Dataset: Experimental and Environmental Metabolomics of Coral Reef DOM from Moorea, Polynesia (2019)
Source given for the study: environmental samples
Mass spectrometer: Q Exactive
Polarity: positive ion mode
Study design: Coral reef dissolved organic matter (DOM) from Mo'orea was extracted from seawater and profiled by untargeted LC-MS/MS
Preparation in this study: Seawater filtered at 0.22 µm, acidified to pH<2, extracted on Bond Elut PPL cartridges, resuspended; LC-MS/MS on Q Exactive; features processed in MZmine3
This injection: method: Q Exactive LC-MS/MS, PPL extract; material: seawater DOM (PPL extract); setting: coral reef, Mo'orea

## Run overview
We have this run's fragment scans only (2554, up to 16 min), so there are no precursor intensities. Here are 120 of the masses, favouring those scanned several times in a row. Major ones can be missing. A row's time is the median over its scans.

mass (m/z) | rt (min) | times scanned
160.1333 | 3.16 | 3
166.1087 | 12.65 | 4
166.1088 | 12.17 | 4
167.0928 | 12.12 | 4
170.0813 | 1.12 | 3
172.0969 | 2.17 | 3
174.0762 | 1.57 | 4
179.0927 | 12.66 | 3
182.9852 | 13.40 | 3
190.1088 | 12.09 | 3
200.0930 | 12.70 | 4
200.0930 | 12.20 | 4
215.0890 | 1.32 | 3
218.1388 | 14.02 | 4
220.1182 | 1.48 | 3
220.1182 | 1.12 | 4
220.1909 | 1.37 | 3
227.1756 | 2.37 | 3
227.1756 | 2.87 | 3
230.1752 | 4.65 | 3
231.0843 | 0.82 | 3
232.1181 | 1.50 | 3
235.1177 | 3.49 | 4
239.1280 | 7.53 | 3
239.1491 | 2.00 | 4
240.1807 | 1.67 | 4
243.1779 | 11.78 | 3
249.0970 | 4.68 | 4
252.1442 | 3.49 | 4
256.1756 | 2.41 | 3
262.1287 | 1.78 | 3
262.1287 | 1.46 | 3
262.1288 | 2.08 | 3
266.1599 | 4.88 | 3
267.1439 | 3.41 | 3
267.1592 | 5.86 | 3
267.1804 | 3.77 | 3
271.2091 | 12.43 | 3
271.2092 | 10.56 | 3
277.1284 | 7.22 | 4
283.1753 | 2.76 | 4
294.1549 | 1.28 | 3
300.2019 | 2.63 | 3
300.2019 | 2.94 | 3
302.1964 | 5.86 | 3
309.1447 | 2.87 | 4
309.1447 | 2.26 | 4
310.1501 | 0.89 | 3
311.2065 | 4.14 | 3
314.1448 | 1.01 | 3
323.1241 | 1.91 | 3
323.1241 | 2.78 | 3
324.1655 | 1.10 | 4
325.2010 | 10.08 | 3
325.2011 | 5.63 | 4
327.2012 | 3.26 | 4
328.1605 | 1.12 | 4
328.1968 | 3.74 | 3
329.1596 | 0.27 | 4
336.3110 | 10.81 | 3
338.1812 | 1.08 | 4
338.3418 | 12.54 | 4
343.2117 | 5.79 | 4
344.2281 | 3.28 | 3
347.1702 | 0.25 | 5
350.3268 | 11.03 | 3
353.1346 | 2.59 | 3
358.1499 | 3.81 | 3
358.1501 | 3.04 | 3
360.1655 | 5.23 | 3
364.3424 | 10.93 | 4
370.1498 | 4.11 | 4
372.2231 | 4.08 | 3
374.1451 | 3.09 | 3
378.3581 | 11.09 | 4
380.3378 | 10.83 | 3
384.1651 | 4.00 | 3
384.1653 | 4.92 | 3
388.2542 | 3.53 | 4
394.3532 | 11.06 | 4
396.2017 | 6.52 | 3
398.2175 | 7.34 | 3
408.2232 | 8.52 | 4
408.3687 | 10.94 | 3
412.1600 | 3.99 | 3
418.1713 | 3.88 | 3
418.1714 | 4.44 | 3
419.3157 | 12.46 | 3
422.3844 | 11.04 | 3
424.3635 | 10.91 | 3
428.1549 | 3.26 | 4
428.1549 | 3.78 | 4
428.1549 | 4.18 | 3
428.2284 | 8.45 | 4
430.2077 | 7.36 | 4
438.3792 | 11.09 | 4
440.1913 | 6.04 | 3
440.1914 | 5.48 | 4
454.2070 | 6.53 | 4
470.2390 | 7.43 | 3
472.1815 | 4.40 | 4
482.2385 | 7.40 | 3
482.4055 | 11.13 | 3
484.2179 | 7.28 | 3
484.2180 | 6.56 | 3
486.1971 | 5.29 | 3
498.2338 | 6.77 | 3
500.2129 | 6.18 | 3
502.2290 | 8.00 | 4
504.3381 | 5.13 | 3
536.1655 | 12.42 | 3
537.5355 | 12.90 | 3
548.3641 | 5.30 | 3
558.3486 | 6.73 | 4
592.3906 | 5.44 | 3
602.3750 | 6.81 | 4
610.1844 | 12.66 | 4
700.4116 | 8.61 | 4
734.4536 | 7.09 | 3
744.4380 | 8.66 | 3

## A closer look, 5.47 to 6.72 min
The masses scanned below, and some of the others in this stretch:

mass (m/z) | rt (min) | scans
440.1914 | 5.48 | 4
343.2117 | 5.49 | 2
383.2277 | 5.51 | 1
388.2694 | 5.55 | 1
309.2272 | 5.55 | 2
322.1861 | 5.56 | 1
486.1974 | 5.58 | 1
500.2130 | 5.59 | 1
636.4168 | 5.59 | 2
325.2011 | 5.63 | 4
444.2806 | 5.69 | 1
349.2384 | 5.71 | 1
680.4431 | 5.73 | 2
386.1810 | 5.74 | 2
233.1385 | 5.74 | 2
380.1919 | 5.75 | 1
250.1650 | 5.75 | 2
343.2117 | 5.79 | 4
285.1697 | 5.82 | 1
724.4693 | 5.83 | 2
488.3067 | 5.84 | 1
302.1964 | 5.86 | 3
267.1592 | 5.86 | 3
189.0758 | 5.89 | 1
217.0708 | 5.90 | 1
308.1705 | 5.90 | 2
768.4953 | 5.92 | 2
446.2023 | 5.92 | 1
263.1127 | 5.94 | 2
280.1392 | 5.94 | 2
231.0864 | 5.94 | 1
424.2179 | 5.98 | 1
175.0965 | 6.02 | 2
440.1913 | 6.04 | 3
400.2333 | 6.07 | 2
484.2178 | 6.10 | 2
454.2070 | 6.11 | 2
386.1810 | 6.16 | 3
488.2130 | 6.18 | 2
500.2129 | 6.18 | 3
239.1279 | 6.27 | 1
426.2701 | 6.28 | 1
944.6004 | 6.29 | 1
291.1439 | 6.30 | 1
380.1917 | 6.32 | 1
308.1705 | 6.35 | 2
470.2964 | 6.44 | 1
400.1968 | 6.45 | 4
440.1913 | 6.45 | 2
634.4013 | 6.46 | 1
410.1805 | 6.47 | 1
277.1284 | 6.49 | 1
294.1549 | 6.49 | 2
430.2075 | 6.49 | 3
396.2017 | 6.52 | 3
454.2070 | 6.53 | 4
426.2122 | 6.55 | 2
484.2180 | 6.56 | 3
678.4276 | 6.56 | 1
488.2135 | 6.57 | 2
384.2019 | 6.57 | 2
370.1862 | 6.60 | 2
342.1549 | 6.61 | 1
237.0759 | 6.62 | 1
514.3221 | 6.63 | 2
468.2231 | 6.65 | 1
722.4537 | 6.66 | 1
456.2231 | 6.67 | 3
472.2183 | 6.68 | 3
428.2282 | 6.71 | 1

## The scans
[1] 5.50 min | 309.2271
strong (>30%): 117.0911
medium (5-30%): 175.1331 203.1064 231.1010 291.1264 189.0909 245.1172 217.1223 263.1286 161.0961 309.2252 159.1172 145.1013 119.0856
Tentatively PPG (5), CC(O)COC(C)COC(C)COC(C)COC(C)CO or a related isomer (C15H32O6, [M+H]+). Confidence 0.56.

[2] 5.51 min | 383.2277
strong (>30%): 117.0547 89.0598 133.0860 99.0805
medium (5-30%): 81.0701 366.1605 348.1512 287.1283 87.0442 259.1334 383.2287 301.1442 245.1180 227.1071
Fragments with one fitting formula: 133.0860 C6H13O3+, 117.0547 C5H9O3+, 99.0805 C6H11O+, 89.0598 C4H9O2+, 81.0701 C6H9+. Candidate ion formulas, none certain: C17H35O9+ 0.26.

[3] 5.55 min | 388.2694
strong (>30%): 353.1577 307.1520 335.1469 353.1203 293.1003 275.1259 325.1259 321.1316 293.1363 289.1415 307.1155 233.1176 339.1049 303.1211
Tentative composition C20H38NO6+. A better scan would help confirm this. Some main peaks are unassigned, so the spectrum may be mixed.

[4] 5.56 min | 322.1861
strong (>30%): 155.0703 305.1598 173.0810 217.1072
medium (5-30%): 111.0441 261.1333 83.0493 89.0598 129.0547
Neutral losses: NH3 to 305.1598. Fragments: 305.1598 C14H25O7+, 173.0810 C8H13O4+, 155.0703 C8H11O3+. [M+NH4]+ of C14H24O7; best candidate, uncertain: 1,4,7,10,13-pentaoxacyclononadecane-14,19-dione, O=C1CCCCC(=O)OCCOCCOCCOCCO1. Confidence 0.53.
Candidates for C14H24O7 [M+NH4]+, with the chance of each: 1,4,7,10,13-pentaoxacyclononadecane-14,19-dione, O=C1CCCCC(=O)OCCOCCOCCOCCO1: 53% | something else: 47%

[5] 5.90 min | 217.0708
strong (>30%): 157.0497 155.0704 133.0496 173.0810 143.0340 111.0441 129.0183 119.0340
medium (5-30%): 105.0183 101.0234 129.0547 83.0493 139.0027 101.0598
Assigned ions: 157.0497 C7H9O4+, 155.0704 C8H11O3+. The ion is C9H13O6+. Confidence 0.98.
Candidates for C9H14O7 [M+H-H2O]+, with the chance of each: 3-ethoxycarbonyl-3-hydroxy-5-methoxy-5-oxopentanoic acid, CCOC(=O)C(O)(CC(=O)O)CC(=O)OC: 26% | something else: 74%

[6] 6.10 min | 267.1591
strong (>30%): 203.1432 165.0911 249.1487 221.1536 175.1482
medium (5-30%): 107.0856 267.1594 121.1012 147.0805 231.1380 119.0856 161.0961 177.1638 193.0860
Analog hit: Terrecyclic Acid | C=C1C(=O)CC2C3CCC(C(=O)O)C12CC3(C)C | [M+H]+ | delta +18.0106 | +H2O. Ion formula C15H23O4+. The formula is firmer than the structure.

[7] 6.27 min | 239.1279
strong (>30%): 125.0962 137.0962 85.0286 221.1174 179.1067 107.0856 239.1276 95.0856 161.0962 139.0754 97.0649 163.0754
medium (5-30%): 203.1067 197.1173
Likely formula C13H18O4 ([M+H]+, ion C13H19O4+). Confidence 0.96.

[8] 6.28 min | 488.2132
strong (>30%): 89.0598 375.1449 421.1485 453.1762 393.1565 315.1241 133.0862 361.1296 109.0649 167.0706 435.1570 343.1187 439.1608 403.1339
Likely formula C22H30O11 ([M+NH4]+, ion C22H34NO11+). Confidence 0.95.

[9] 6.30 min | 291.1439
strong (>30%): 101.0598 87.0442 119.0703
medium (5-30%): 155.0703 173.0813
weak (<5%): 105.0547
Likely formula C13H22O7 ([M+H]+, ion C13H23O7+). Confidence 0.98.

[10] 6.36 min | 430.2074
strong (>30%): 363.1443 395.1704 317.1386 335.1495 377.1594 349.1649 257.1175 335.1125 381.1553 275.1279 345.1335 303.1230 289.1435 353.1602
Likely formula C20H28O9 ([M+NH4]+, ion C20H32NO9+). Confidence 1.00.

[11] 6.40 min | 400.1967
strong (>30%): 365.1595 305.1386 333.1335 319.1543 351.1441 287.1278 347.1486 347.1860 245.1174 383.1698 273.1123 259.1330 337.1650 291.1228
Likely formula C19H26O8 ([M+NH4]+, ion C19H30NO8+). Confidence 0.96.

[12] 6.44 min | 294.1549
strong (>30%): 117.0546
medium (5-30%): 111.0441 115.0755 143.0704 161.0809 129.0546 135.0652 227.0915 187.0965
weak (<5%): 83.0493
Fragments: 161.0809 C7H13O4+, 143.0704 C7H11O3+, 129.0546 C6H9O3+, 117.0546 C5H9O3+, 115.0755 C6H11O2+, 111.0441 C6H7O2+. Likely formula C12H20O7 ([M+NH4]+, ion C12H24NO7+). Confidence 0.99.

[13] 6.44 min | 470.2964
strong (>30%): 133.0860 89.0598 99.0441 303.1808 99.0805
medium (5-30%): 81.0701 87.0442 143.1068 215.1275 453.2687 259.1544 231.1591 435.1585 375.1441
Assigned product ions: 133.0860 C6H13O3+, 99.0805 C6H11O+, 99.0441 C5H7O2+, 89.0598 C4H9O2+. Likely formula C21H40O10 ([M+NH4]+, ion C21H44NO10+). Confidence 0.91.

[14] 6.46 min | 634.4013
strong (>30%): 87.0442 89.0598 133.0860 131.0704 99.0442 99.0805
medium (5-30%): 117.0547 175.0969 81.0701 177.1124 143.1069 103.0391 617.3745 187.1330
Likely formula C28H56O14 ([M+NH4]+, ion C28H60NO14+). Confidence 0.99.

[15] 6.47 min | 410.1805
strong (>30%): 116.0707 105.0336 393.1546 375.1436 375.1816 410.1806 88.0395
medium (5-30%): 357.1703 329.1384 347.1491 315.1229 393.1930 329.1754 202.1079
The ion is C20H28NO8+. Confidence 0.99.

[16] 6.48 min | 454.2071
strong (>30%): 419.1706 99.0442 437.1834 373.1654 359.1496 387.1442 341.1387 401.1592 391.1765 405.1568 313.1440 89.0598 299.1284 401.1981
Fragment formulas: 419.1706 C22H27O8+, 387.1442 C21H23O7+, 373.1654 C21H25O6+, 359.1496 C20H23O6+, 341.1387 C20H21O5+, 99.0442 C5H7O2+. Likely formula C22H28O9 ([M+NH4]+, ion C22H32NO9+). Confidence 0.96.

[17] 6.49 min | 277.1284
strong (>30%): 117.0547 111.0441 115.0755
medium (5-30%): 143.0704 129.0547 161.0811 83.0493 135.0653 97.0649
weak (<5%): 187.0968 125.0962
Comes out with scan 12, and together they fit one molecule, C12H20O7, as [M+NH4]+ there and [M+H]+ here. The ion is then C12H21O7+.

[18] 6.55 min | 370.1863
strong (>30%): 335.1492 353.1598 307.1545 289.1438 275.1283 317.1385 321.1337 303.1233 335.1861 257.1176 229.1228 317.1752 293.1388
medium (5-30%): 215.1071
Likely formula C18H24O7 ([M+NH4]+, ion C18H28NO7+). Confidence 0.97.

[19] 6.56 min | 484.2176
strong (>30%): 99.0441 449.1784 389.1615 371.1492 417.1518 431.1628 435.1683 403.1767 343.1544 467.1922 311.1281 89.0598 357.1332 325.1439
Likely formula C23H30O10 ([M+NH4]+, ion C23H34NO10+). Confidence 0.96.

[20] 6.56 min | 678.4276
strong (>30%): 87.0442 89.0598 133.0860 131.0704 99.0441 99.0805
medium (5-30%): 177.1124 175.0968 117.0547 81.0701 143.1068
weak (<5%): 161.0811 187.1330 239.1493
Peaks explained: 133.0860 C6H13O3+, 131.0704 C6H11O3+, 89.0598 C4H9O2+, 87.0442 C4H7O2+. Likely formula C30H60O15 ([M+NH4]+, ion C30H64NO15+). Confidence 0.98.

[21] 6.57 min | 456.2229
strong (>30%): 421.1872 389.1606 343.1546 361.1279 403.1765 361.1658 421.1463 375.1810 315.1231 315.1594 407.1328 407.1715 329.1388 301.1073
Likely formula C22H30O9 ([M+NH4]+, ion C22H34NO9+). Confidence 0.99.

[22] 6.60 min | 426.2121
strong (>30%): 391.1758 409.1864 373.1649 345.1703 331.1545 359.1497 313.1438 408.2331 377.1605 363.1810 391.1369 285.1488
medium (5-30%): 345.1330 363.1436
Peaks explained: 409.1864 C21H29O8+, 391.1758 C21H27O7+, 373.1649 C21H25O6+, 359.1497 C20H23O6+, 345.1703 C20H25O5+, 331.1545 C19H23O5+. Likely formula C21H28O8 ([M+NH4]+, ion C21H32NO8+). Confidence 0.95.

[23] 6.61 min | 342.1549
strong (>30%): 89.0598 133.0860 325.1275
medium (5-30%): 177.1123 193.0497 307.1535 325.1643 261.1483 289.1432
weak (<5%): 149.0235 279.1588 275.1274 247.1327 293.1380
Fragments: 133.0860 C6H13O3+, 89.0598 C4H9O2+. Likely formula C16H20O7 ([M+NH4]+, ion C16H24NO7+). Confidence 0.94.
Candidates for C16H20O7 [M+NH4]+, with the chance of each: O=C1OCCOCCOCCOCCOC(=O)c2cccc1c2: 25% | O=C1OCCOCCOCCOCCOC(=O)c2ccccc21: 24% | something else: 51%

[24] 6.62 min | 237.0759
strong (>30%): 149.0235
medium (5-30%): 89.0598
Fragments: 149.0235 C8H5O3+, 89.0598 C4H9O2+. The ion is C12H13O5+. Confidence 1.00.

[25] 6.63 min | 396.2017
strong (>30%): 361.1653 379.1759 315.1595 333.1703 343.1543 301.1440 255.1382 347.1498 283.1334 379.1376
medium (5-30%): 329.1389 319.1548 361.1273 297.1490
Likely formula C20H26O7 ([M+NH4]+, ion C20H30NO7+). Confidence 0.97.

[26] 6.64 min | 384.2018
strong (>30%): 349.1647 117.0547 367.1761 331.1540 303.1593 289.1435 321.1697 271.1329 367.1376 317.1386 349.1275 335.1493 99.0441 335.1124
Fragments: 349.1647 C19H25O6+, 117.0547 C5H9O3+. Likely formula C19H26O7 ([M+NH4]+, ion C19H30NO7+). Confidence 0.98.

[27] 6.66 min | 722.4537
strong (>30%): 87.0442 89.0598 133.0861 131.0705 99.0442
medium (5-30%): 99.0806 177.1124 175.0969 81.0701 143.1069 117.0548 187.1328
Likely formula C32H64O16 ([M+NH4]+, ion C32H68NO16+). Confidence 0.98.

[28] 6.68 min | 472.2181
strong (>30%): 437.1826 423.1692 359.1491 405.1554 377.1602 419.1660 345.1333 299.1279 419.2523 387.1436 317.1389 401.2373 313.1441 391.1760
Assigned ions: 437.1826 C22H29O9+, 405.1554 C21H25O8+, 359.1491 C20H23O6+. Likely formula C22H30O10 ([M+NH4]+, ion C22H34NO10+). Confidence 0.95.

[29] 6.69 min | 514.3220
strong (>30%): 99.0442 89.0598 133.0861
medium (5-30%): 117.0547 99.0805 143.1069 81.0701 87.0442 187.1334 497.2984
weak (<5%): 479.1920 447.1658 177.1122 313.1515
Likely formula C23H44O11 ([M+NH4]+, ion C23H48NO11+). Confidence 0.92.

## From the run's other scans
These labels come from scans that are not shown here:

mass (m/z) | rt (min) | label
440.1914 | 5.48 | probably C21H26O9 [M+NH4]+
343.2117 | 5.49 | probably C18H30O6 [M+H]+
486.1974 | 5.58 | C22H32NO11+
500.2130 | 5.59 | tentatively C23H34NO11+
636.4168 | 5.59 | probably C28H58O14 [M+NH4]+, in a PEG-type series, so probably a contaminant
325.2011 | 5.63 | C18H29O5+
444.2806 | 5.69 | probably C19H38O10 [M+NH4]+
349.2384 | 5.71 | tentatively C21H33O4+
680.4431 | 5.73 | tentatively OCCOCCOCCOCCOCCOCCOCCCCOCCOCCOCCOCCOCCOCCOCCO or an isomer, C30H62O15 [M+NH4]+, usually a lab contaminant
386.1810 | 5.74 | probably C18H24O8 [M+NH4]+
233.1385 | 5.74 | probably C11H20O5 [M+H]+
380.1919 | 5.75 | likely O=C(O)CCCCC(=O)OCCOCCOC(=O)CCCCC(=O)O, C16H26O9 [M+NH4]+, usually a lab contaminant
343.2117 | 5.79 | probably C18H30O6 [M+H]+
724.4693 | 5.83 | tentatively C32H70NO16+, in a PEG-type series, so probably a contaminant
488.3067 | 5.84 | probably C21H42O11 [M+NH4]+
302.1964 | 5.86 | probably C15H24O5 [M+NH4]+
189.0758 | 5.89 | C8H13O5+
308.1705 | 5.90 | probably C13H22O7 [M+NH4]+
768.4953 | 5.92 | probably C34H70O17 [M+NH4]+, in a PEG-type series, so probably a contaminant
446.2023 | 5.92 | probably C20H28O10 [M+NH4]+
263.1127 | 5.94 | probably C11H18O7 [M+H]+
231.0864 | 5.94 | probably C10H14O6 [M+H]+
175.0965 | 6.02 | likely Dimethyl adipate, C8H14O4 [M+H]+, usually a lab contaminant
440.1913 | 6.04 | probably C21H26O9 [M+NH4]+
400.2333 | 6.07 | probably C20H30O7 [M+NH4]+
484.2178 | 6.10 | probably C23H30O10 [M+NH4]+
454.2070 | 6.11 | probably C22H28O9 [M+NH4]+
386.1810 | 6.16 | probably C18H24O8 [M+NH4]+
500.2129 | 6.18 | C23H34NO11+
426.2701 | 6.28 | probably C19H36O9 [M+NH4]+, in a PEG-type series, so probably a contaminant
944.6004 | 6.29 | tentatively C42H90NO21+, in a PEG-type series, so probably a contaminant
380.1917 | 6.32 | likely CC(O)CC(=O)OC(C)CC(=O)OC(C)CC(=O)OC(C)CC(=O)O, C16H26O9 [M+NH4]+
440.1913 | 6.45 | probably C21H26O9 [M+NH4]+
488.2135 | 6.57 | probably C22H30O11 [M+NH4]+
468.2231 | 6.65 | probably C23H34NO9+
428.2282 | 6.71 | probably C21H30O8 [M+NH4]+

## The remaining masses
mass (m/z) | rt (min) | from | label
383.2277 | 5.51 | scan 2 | no label
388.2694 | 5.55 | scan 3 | tentatively C20H38NO6+ (the spectrum may be mixed)
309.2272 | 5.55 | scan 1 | tentatively PPG (5) or an isomer, C15H32O6 [M+H]+, usually a lab contaminant
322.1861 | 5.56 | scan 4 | tentatively 1,4,7,10,13-pentaoxacyclononadecane-14,19-dione, C14H24O7 [M+NH4]+, usually a lab contaminant
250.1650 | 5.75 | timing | probably [M+NH4]+ of the molecule that gives 233.1385 (C11H20O5)
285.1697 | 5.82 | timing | probably [M+H]+ of the molecule that gives 302.1964 (C15H24O5)
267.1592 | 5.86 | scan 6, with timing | probably [M+H-H2O]+ of the molecule that gives 302.1964 (C15H24O5)
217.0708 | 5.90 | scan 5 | C9H13O6+
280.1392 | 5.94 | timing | probably [M+NH4]+ of the molecule that gives 263.1127 (C11H18O7)
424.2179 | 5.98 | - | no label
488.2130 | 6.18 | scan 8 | probably C22H30O11 [M+NH4]+
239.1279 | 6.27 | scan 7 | probably C13H18O4 [M+H]+
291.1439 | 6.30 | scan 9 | probably C13H22O7 [M+H]+
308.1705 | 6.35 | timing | probably [M+NH4]+ of the molecule that gives 291.1439 (C13H22O7)
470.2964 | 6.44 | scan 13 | probably C21H40O10 [M+NH4]+, in a PEG-type series, so probably a contaminant
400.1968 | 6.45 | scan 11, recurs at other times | probably C19H26O8 [M+NH4]+ (perhaps background, or a peak's tail)
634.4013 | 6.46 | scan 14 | probably C28H56O14 [M+NH4]+
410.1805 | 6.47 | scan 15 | C20H28NO8+
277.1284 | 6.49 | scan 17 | probably C12H20O7 [M+H]+
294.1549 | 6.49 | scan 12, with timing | probably [M+NH4]+ of the molecule that gives 277.1284 (C12H20O7)
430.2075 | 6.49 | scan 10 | probably C20H28O9 [M+NH4]+
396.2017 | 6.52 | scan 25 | probably C20H26O7 [M+NH4]+
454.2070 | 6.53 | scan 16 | probably C22H28O9 [M+NH4]+
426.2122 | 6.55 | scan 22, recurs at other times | probably C21H28O8 [M+NH4]+ (perhaps background, or a peak's tail)
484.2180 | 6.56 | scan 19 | probably C23H30O10 [M+NH4]+
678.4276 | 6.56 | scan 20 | probably C30H60O15 [M+NH4]+
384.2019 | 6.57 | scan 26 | probably C19H26O7 [M+NH4]+
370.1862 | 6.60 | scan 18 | probably C18H24O7 [M+NH4]+
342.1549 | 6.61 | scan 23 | probably C16H20O7 [M+NH4]+
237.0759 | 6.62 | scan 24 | C12H13O5+
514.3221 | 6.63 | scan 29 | probably C23H44O11 [M+NH4]+, in a PEG-type series, so probably a contaminant
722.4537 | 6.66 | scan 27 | probably C32H64O16 [M+NH4]+
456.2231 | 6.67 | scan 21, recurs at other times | probably C22H30O9 [M+NH4]+ (perhaps background, or a peak's tail)
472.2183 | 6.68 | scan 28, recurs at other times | probably C22H30O10 [M+NH4]+ (perhaps background, or a peak's tail)

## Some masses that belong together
- At 5.74 min, 2 masses probably come from one molecule, C11H20O5: 233.1385 [M+H]+ and 250.1650 [M+NH4]+.
- At 5.86 min, 3 masses probably come from one molecule, C15H24O5: 302.1964 [M+NH4]+, 285.1697 [M+H]+ and 267.1592 [M+H-H2O]+.
- At 5.94 min, 2 masses probably come from one molecule, C11H18O7: 263.1127 [M+H]+ and 280.1392 [M+NH4]+.
- At 6.30 min, 2 masses probably come from one molecule, C13H22O7: 291.1439 [M+H]+ and 308.1705 [M+NH4]+.
- At 6.49 min, 2 masses probably come from one molecule, C12H20O7: 277.1284 [M+H]+ and 294.1549 [M+NH4]+.